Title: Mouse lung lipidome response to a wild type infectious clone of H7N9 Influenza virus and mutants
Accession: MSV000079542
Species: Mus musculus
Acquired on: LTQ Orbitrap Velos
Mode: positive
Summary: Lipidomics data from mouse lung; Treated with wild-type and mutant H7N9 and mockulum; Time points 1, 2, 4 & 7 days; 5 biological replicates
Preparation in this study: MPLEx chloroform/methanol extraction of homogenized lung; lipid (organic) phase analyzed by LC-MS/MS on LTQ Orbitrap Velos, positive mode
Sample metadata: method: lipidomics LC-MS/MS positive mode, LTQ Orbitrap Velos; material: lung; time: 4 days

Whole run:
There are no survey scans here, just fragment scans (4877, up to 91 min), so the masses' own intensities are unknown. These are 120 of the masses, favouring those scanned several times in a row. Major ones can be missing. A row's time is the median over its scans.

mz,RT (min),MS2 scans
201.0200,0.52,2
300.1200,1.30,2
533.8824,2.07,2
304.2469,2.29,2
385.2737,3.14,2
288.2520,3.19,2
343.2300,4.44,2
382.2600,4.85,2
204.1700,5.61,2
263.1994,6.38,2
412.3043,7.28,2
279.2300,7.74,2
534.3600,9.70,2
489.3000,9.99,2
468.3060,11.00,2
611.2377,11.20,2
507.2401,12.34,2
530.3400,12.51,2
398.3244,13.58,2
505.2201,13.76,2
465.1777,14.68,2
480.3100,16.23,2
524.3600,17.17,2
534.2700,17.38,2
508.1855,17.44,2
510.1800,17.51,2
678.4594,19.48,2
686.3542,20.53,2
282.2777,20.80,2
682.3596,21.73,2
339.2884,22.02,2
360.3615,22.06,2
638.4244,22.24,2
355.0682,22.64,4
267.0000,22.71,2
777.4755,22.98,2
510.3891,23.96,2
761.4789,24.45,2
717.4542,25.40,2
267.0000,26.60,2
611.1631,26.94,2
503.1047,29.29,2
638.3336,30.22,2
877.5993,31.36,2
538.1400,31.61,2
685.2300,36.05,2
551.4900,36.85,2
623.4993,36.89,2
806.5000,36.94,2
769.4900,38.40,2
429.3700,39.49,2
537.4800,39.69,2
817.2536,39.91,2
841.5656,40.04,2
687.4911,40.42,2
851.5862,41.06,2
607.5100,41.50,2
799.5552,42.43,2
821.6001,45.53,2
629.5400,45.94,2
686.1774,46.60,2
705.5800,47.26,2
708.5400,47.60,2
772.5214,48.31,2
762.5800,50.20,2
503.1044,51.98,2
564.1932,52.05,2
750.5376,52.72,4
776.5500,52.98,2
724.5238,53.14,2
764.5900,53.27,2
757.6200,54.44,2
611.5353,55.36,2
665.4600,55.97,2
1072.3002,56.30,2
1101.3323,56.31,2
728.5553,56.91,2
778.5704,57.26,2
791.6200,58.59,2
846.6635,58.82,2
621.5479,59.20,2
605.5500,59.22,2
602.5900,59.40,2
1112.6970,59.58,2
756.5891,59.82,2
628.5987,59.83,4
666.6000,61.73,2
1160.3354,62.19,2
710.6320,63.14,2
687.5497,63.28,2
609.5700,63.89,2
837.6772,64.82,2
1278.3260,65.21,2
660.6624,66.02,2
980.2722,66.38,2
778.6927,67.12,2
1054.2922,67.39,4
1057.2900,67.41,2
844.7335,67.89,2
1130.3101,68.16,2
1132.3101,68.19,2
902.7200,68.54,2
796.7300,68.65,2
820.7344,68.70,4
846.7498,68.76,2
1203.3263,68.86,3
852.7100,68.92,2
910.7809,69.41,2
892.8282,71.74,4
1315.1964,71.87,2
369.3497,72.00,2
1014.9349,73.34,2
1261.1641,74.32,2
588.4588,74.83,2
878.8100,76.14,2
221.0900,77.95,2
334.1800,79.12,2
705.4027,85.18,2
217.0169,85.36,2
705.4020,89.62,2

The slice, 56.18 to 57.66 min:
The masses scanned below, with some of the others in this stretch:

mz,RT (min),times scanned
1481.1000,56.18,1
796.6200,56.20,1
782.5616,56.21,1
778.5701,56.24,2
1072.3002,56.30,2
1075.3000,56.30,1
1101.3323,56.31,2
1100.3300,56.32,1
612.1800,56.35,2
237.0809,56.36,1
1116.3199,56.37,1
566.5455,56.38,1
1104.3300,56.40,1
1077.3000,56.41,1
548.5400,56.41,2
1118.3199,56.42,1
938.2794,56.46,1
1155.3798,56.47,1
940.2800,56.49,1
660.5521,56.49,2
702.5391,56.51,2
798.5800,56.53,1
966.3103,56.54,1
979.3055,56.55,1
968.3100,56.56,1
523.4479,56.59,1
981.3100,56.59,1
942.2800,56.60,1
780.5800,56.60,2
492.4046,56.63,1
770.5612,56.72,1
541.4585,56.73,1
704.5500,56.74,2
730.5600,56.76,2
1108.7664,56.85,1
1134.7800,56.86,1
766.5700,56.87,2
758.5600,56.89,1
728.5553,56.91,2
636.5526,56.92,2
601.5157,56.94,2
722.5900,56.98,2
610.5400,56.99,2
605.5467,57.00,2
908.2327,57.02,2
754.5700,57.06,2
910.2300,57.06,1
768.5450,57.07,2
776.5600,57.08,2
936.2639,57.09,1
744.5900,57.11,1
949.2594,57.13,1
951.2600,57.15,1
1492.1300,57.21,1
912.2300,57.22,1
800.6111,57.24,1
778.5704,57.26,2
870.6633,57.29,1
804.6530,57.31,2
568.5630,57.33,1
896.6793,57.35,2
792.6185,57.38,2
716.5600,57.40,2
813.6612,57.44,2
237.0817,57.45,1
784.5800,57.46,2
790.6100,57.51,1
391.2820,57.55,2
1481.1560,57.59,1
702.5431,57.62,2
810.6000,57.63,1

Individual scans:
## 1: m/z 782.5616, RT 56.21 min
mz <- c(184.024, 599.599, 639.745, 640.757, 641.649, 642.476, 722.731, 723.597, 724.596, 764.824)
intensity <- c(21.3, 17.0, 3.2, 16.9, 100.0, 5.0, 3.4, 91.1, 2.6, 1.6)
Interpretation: The ion is C42H82NNaO8P+. A better scan would help confirm this.

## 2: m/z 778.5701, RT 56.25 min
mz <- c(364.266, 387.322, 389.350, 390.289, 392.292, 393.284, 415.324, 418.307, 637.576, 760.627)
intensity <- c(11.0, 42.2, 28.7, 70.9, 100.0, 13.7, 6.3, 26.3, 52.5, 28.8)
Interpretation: Best ion formula, uncertain: C45H81NO7P+. Estimated probability 0.73. Class: Glycerophospholipids.

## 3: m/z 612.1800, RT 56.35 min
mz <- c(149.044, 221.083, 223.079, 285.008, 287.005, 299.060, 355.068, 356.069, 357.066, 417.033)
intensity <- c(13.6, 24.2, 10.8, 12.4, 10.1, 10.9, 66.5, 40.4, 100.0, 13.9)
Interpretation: Reads as siloxane background ion. A better scan would help confirm this. Estimated probability 0.93.

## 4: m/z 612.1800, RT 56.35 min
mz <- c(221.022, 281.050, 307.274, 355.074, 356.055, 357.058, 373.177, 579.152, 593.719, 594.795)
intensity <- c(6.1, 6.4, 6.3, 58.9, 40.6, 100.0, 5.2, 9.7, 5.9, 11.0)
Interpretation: Reads as siloxane background ion. A better scan would help confirm this. Estimated probability 0.93.

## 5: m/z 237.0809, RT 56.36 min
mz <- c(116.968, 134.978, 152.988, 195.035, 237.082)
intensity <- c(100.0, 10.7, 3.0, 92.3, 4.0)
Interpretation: Reads as inorganic or metal-containing ion. Estimated probability 0.93.

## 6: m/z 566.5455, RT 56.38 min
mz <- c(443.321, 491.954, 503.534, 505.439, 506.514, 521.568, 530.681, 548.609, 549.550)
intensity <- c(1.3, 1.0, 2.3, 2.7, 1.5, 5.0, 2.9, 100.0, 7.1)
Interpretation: Best ion formula, uncertain: C36H72NO3+. A better scan would help confirm this. Some main peaks are unassigned, so the spectrum may be mixed.

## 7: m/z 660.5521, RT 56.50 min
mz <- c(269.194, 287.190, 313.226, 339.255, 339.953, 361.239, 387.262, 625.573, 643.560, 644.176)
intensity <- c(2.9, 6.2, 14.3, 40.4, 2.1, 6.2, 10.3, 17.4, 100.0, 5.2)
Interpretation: Best ion formula, uncertain: C41H74NO5+. A better scan would help confirm this.

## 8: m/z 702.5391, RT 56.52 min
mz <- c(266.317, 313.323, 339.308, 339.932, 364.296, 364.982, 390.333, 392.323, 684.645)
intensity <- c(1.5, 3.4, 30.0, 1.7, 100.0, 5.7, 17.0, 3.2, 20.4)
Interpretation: C39H77NO7P+; most likely C39H76NO7P as [M+H]+. No structure assigned. Estimated probability 0.92. Class: Glycerophospholipids. A better scan would help confirm this.
Peak formulas, by exact mass: 364.296: C19H43NO3P+

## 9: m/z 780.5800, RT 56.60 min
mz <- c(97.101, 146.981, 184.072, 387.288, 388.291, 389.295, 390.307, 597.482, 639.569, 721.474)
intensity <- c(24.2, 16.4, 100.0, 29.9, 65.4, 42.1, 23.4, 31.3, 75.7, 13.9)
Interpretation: Fragments with one fitting formula: 97.101 C7H13+.

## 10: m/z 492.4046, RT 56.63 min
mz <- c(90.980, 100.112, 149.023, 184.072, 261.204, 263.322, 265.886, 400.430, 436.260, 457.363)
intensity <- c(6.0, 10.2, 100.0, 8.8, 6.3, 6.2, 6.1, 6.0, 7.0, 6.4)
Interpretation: Fragments with one fitting formula: 100.112 C6H14N+. Formula candidates: C27H58NO4S+, score 0.09.

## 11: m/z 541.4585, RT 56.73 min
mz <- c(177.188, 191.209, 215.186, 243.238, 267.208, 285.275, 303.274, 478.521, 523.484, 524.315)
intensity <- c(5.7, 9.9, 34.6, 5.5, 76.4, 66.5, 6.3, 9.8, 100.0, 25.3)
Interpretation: The ion is C36H61O3+. A better scan would help confirm this. Some main peaks are unassigned, so the spectrum may be mixed.

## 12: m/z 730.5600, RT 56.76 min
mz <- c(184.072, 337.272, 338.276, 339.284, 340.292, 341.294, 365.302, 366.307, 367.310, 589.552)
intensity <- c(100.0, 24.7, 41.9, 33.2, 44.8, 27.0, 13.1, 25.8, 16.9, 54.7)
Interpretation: Unknown.

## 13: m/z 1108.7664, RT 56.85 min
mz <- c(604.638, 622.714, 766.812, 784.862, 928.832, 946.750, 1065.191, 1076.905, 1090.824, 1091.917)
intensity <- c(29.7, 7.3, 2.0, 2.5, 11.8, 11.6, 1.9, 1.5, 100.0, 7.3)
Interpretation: Best ion formula, uncertain: C58H110NO18+. A better scan would help confirm this. Some main peaks are unassigned, so the spectrum may be mixed.

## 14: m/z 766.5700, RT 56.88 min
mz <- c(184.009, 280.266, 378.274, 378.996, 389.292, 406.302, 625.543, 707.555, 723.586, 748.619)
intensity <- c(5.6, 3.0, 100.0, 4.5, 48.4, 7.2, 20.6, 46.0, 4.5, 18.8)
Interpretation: The ion is C44H81NO7P+. Estimated probability 0.91. Class: Glycerophospholipids.
Peak formulas, by exact mass: 378.274: C19H41NO4P+; 389.292: C24H39NO3+•

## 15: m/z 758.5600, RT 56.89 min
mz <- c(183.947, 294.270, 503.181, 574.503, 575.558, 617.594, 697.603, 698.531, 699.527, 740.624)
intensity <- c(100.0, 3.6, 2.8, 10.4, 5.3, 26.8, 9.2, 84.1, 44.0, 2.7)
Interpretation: Best ion formula, uncertain: C40H82NNaO8P+. This ion alone may not settle the call. Some main peaks are unassigned, so the spectrum may be mixed.

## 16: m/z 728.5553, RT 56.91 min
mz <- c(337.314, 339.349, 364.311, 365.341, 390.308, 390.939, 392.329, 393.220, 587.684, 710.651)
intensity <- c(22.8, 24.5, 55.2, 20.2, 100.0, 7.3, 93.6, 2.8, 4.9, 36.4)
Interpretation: Best ion formula, uncertain: C41H79NO7P+. Estimated probability 0.77. Class: Glycerophospholipids. A better scan would help confirm this.
Peak formulas, by exact mass: 365.341: C24H45O2+; 392.329: C28H42N+

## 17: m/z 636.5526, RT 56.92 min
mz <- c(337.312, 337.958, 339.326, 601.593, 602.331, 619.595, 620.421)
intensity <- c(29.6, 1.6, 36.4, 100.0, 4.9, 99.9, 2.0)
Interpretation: The ion is C39H74NO5+. A better scan would help confirm this. Some main peaks are unassigned, so the spectrum may be mixed.

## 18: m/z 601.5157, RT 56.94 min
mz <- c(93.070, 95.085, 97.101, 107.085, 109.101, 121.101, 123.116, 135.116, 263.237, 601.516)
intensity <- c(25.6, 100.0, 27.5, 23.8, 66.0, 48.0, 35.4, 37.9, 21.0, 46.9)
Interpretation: C39H69O4+; most likely C39H70O5 as [M+H-H2O]+. No structure assigned. Estimated probability 0.85.
Peak formulas, by exact mass: 93.070: C7H9+; 95.085: C7H11+; 97.101: C7H13+; 107.085: C8H11+; 109.101: C8H13+; 121.101: C9H13+; 123.116: C9H15+; 135.116: C10H15+; 601.516: C39H69O4+ (precursor)

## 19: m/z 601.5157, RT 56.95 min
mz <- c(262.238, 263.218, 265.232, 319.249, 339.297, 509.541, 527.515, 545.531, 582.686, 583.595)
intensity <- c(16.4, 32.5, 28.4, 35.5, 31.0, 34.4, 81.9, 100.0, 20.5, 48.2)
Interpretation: Best ion formula, uncertain: C39H69O4+. A better scan would help confirm this. Some main peaks are unassigned, so the spectrum may be mixed.

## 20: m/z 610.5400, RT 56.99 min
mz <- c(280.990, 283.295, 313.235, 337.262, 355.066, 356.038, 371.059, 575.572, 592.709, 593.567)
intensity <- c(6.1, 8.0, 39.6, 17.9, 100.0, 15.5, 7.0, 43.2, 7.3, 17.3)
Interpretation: Best ion formula, uncertain: C37H72NO5+. A better scan would help confirm this. Some main peaks are unassigned, so the spectrum may be mixed.

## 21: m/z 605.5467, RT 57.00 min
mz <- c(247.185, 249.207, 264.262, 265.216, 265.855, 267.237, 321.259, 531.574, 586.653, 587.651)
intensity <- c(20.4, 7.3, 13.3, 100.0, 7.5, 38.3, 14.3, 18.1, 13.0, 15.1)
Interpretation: The ion is C39H73O4+. A better scan would help confirm this.

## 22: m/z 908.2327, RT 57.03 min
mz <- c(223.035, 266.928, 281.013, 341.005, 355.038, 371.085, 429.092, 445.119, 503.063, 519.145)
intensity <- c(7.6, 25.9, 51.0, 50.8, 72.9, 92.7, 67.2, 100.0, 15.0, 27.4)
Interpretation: Reads as siloxane background ion. A better scan would help confirm this. Estimated probability 0.93.

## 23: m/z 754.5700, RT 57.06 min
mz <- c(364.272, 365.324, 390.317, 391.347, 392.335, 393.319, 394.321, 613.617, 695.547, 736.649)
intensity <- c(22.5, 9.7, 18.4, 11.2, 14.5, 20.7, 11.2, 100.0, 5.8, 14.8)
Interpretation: Best ion formula, uncertain: C43H81NO7P+. A better scan would help confirm this.

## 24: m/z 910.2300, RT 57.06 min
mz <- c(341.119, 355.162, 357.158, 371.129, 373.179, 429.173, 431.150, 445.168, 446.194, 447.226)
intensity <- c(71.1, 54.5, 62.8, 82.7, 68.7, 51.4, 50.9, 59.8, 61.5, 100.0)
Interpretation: Reads as siloxane background ion. A better scan would help confirm this. Estimated probability 0.93.

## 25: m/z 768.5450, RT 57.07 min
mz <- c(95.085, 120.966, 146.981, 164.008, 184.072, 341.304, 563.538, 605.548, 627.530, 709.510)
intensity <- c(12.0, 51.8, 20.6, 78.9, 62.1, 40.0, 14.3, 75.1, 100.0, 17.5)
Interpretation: Best ion formula, uncertain: C41H80NNaO8P+. The call may need more than this one scan. Estimated probability 0.67.
Peak formulas, by exact mass: 95.085: C7H11+; 146.981: C2H5NaO4P+; 164.008: C2H8NNaO4P+; 341.304: C21H41O3+; 563.538: C37H71O3+; 627.530: C39H72NaO4+; 709.510: C39H75NaO7P+ (C2H5NO lost)

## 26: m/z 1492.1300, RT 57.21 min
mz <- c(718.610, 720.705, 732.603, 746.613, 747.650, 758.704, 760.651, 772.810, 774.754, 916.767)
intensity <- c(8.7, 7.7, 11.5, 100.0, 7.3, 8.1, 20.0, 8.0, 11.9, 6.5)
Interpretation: Best ion formula, uncertain: C82H161N2O16P2+. This ion alone may not settle the call. Some main peaks are unassigned, so the spectrum may be mixed.

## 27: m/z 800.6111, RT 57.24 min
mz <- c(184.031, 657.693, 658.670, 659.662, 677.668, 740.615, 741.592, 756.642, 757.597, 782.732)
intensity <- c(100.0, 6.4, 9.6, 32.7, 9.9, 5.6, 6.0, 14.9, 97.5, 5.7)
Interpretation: Best ion formula, uncertain: C45H87NO8P+. A better scan would help confirm this.

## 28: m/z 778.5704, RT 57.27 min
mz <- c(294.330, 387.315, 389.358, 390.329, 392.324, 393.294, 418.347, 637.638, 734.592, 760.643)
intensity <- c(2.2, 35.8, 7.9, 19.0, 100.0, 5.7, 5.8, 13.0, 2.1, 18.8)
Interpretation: The ion is C45H81NO7P+. A better scan would help confirm this.

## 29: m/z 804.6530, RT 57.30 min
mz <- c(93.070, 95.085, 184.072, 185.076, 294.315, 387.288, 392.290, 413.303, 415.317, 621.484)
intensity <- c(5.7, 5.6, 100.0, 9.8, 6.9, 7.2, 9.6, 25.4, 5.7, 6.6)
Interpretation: Fragments with one fitting formula: 95.085 C7H11+, 93.070 C7H9+.

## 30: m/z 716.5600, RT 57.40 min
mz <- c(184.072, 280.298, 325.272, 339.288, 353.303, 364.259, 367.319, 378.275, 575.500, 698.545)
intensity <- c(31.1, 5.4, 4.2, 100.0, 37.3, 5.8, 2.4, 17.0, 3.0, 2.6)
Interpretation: Formula candidates: C47H74NO4+, score 0.18.

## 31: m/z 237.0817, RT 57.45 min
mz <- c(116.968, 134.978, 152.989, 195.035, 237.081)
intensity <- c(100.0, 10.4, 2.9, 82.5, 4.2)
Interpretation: Reads as inorganic or metal-containing ion. Estimated probability 0.93.

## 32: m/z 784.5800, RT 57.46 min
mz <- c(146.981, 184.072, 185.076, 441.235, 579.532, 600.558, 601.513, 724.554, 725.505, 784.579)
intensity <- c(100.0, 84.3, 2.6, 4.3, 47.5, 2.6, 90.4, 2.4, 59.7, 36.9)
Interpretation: Best ion formula, uncertain: C42H84NNaO8P+. Estimated probability 0.63. Class: Glycerophospholipids.
Peak formulas, by exact mass: 146.981: C2H5NaO4P+; 441.235: C21H39NaO6P+; 601.513: C37H70NaO4+; 725.505: C39H75NaO8P+ (C3H9N lost); 784.579: C42H84NNaO8P+ (precursor)

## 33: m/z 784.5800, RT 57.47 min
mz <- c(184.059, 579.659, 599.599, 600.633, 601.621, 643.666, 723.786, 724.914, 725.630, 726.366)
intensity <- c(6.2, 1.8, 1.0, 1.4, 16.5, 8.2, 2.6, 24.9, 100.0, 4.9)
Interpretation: Best ion formula, uncertain: C44H83NO8P+. Some main peaks are unassigned, so the spectrum may be mixed.

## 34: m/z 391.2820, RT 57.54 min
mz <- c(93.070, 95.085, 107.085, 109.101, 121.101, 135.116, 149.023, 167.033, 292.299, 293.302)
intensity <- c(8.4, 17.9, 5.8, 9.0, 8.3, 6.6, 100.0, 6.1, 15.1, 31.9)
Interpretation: C24H39O4+; most likely C24H38O4 as [M+H]+. No structure assigned. Estimated probability 0.82.
Peak formulas, by exact mass: 93.070: C7H9+; 95.085: C7H11+; 107.085: C8H11+; 109.101: C8H13+; 121.101: C9H13+; 135.116: C10H15+; 149.023: C8H5O3+; 167.033: C8H7O4+

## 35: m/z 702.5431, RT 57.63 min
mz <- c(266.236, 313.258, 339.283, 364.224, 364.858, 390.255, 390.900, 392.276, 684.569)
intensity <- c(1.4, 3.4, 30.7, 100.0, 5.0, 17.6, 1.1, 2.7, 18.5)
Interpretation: Best ion formula, uncertain: C39H77NO7P+. Estimated probability 0.74. Class: Glycerophospholipids.

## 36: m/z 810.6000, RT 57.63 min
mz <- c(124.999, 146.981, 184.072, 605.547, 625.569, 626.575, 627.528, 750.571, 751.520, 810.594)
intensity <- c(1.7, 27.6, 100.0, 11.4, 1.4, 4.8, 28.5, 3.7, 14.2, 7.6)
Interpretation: C46H85NO8P+; most likely C46H84NO8P as [M+H]+. No structure assigned. Estimated probability 0.96. Class: Glycerophospholipids.
Peak formulas, by exact mass: 184.072: C5H15NO4P+; 605.547: C39H73O4+; 810.594: C46H85NO8P+ (precursor)

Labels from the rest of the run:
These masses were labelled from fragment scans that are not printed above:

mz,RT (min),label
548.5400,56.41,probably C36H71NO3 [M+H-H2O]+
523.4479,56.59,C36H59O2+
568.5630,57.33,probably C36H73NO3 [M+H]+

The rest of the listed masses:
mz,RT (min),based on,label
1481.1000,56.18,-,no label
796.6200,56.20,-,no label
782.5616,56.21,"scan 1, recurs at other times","probably C42H82NNaO8P+ (perhaps background, or a peak's tail)"
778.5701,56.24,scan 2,tentatively C45H81NO7P+
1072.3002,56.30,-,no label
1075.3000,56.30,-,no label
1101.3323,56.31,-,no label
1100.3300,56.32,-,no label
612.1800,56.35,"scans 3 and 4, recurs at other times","probably a siloxane background ion (perhaps background, or a peak's tail)"
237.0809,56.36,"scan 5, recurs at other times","probably an inorganic or metal-containing ion (perhaps background, or a peak's tail)"
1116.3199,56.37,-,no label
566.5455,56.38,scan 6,tentatively C36H72NO3+ (the spectrum may be mixed)
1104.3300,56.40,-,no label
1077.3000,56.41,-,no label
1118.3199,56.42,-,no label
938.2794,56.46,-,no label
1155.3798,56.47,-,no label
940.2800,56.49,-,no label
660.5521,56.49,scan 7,tentatively C41H74NO5+
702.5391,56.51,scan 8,probably C39H76NO7P [M+H]+
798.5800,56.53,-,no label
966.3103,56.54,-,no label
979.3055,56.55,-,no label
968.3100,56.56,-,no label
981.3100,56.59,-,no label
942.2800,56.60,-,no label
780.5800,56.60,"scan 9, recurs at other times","no label (perhaps background, or a peak's tail)"
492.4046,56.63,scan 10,no label
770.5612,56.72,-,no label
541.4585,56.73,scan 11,probably C36H61O3+ (the spectrum may be mixed)
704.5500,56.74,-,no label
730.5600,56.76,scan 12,no label
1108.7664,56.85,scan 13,tentatively C58H110NO18+ (the spectrum may be mixed)
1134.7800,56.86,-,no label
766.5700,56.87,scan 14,C44H81NO7P+
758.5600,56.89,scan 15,tentatively C40H82NNaO8P+ (the spectrum may be mixed)
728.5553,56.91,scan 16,tentatively C41H79NO7P+
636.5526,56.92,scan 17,probably C39H74NO5+ (the spectrum may be mixed)
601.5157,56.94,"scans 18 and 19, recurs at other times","probably C39H70O5 [M+H-H2O]+ (perhaps background, or a peak's tail)"
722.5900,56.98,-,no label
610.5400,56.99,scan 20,tentatively C37H72NO5+ (the spectrum may be mixed)
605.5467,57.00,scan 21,probably C39H73O4+
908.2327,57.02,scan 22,probably a siloxane background ion
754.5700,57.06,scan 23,tentatively C43H81NO7P+
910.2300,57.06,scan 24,probably a siloxane background ion
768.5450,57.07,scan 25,tentatively C41H80NNaO8P+
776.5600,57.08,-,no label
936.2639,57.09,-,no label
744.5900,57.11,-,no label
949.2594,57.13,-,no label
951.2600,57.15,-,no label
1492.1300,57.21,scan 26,tentatively C82H161N2O16P2+ (the spectrum may be mixed)
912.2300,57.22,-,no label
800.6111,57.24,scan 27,tentatively C45H87NO8P+
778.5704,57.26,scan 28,probably C45H81NO7P+
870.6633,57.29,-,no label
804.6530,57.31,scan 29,no label
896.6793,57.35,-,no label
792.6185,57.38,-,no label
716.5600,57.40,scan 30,no label
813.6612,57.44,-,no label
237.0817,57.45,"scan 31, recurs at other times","probably an inorganic or metal-containing ion (perhaps background, or a peak's tail)"
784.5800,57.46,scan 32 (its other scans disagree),tentatively C42H84NNaO8P+
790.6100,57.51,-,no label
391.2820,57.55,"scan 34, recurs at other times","probably C24H38O4 [M+H]+ (perhaps background, or a peak's tail)"
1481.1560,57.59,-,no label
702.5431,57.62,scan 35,tentatively C39H77NO7P+
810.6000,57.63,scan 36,probably C46H84NO8P [M+H]+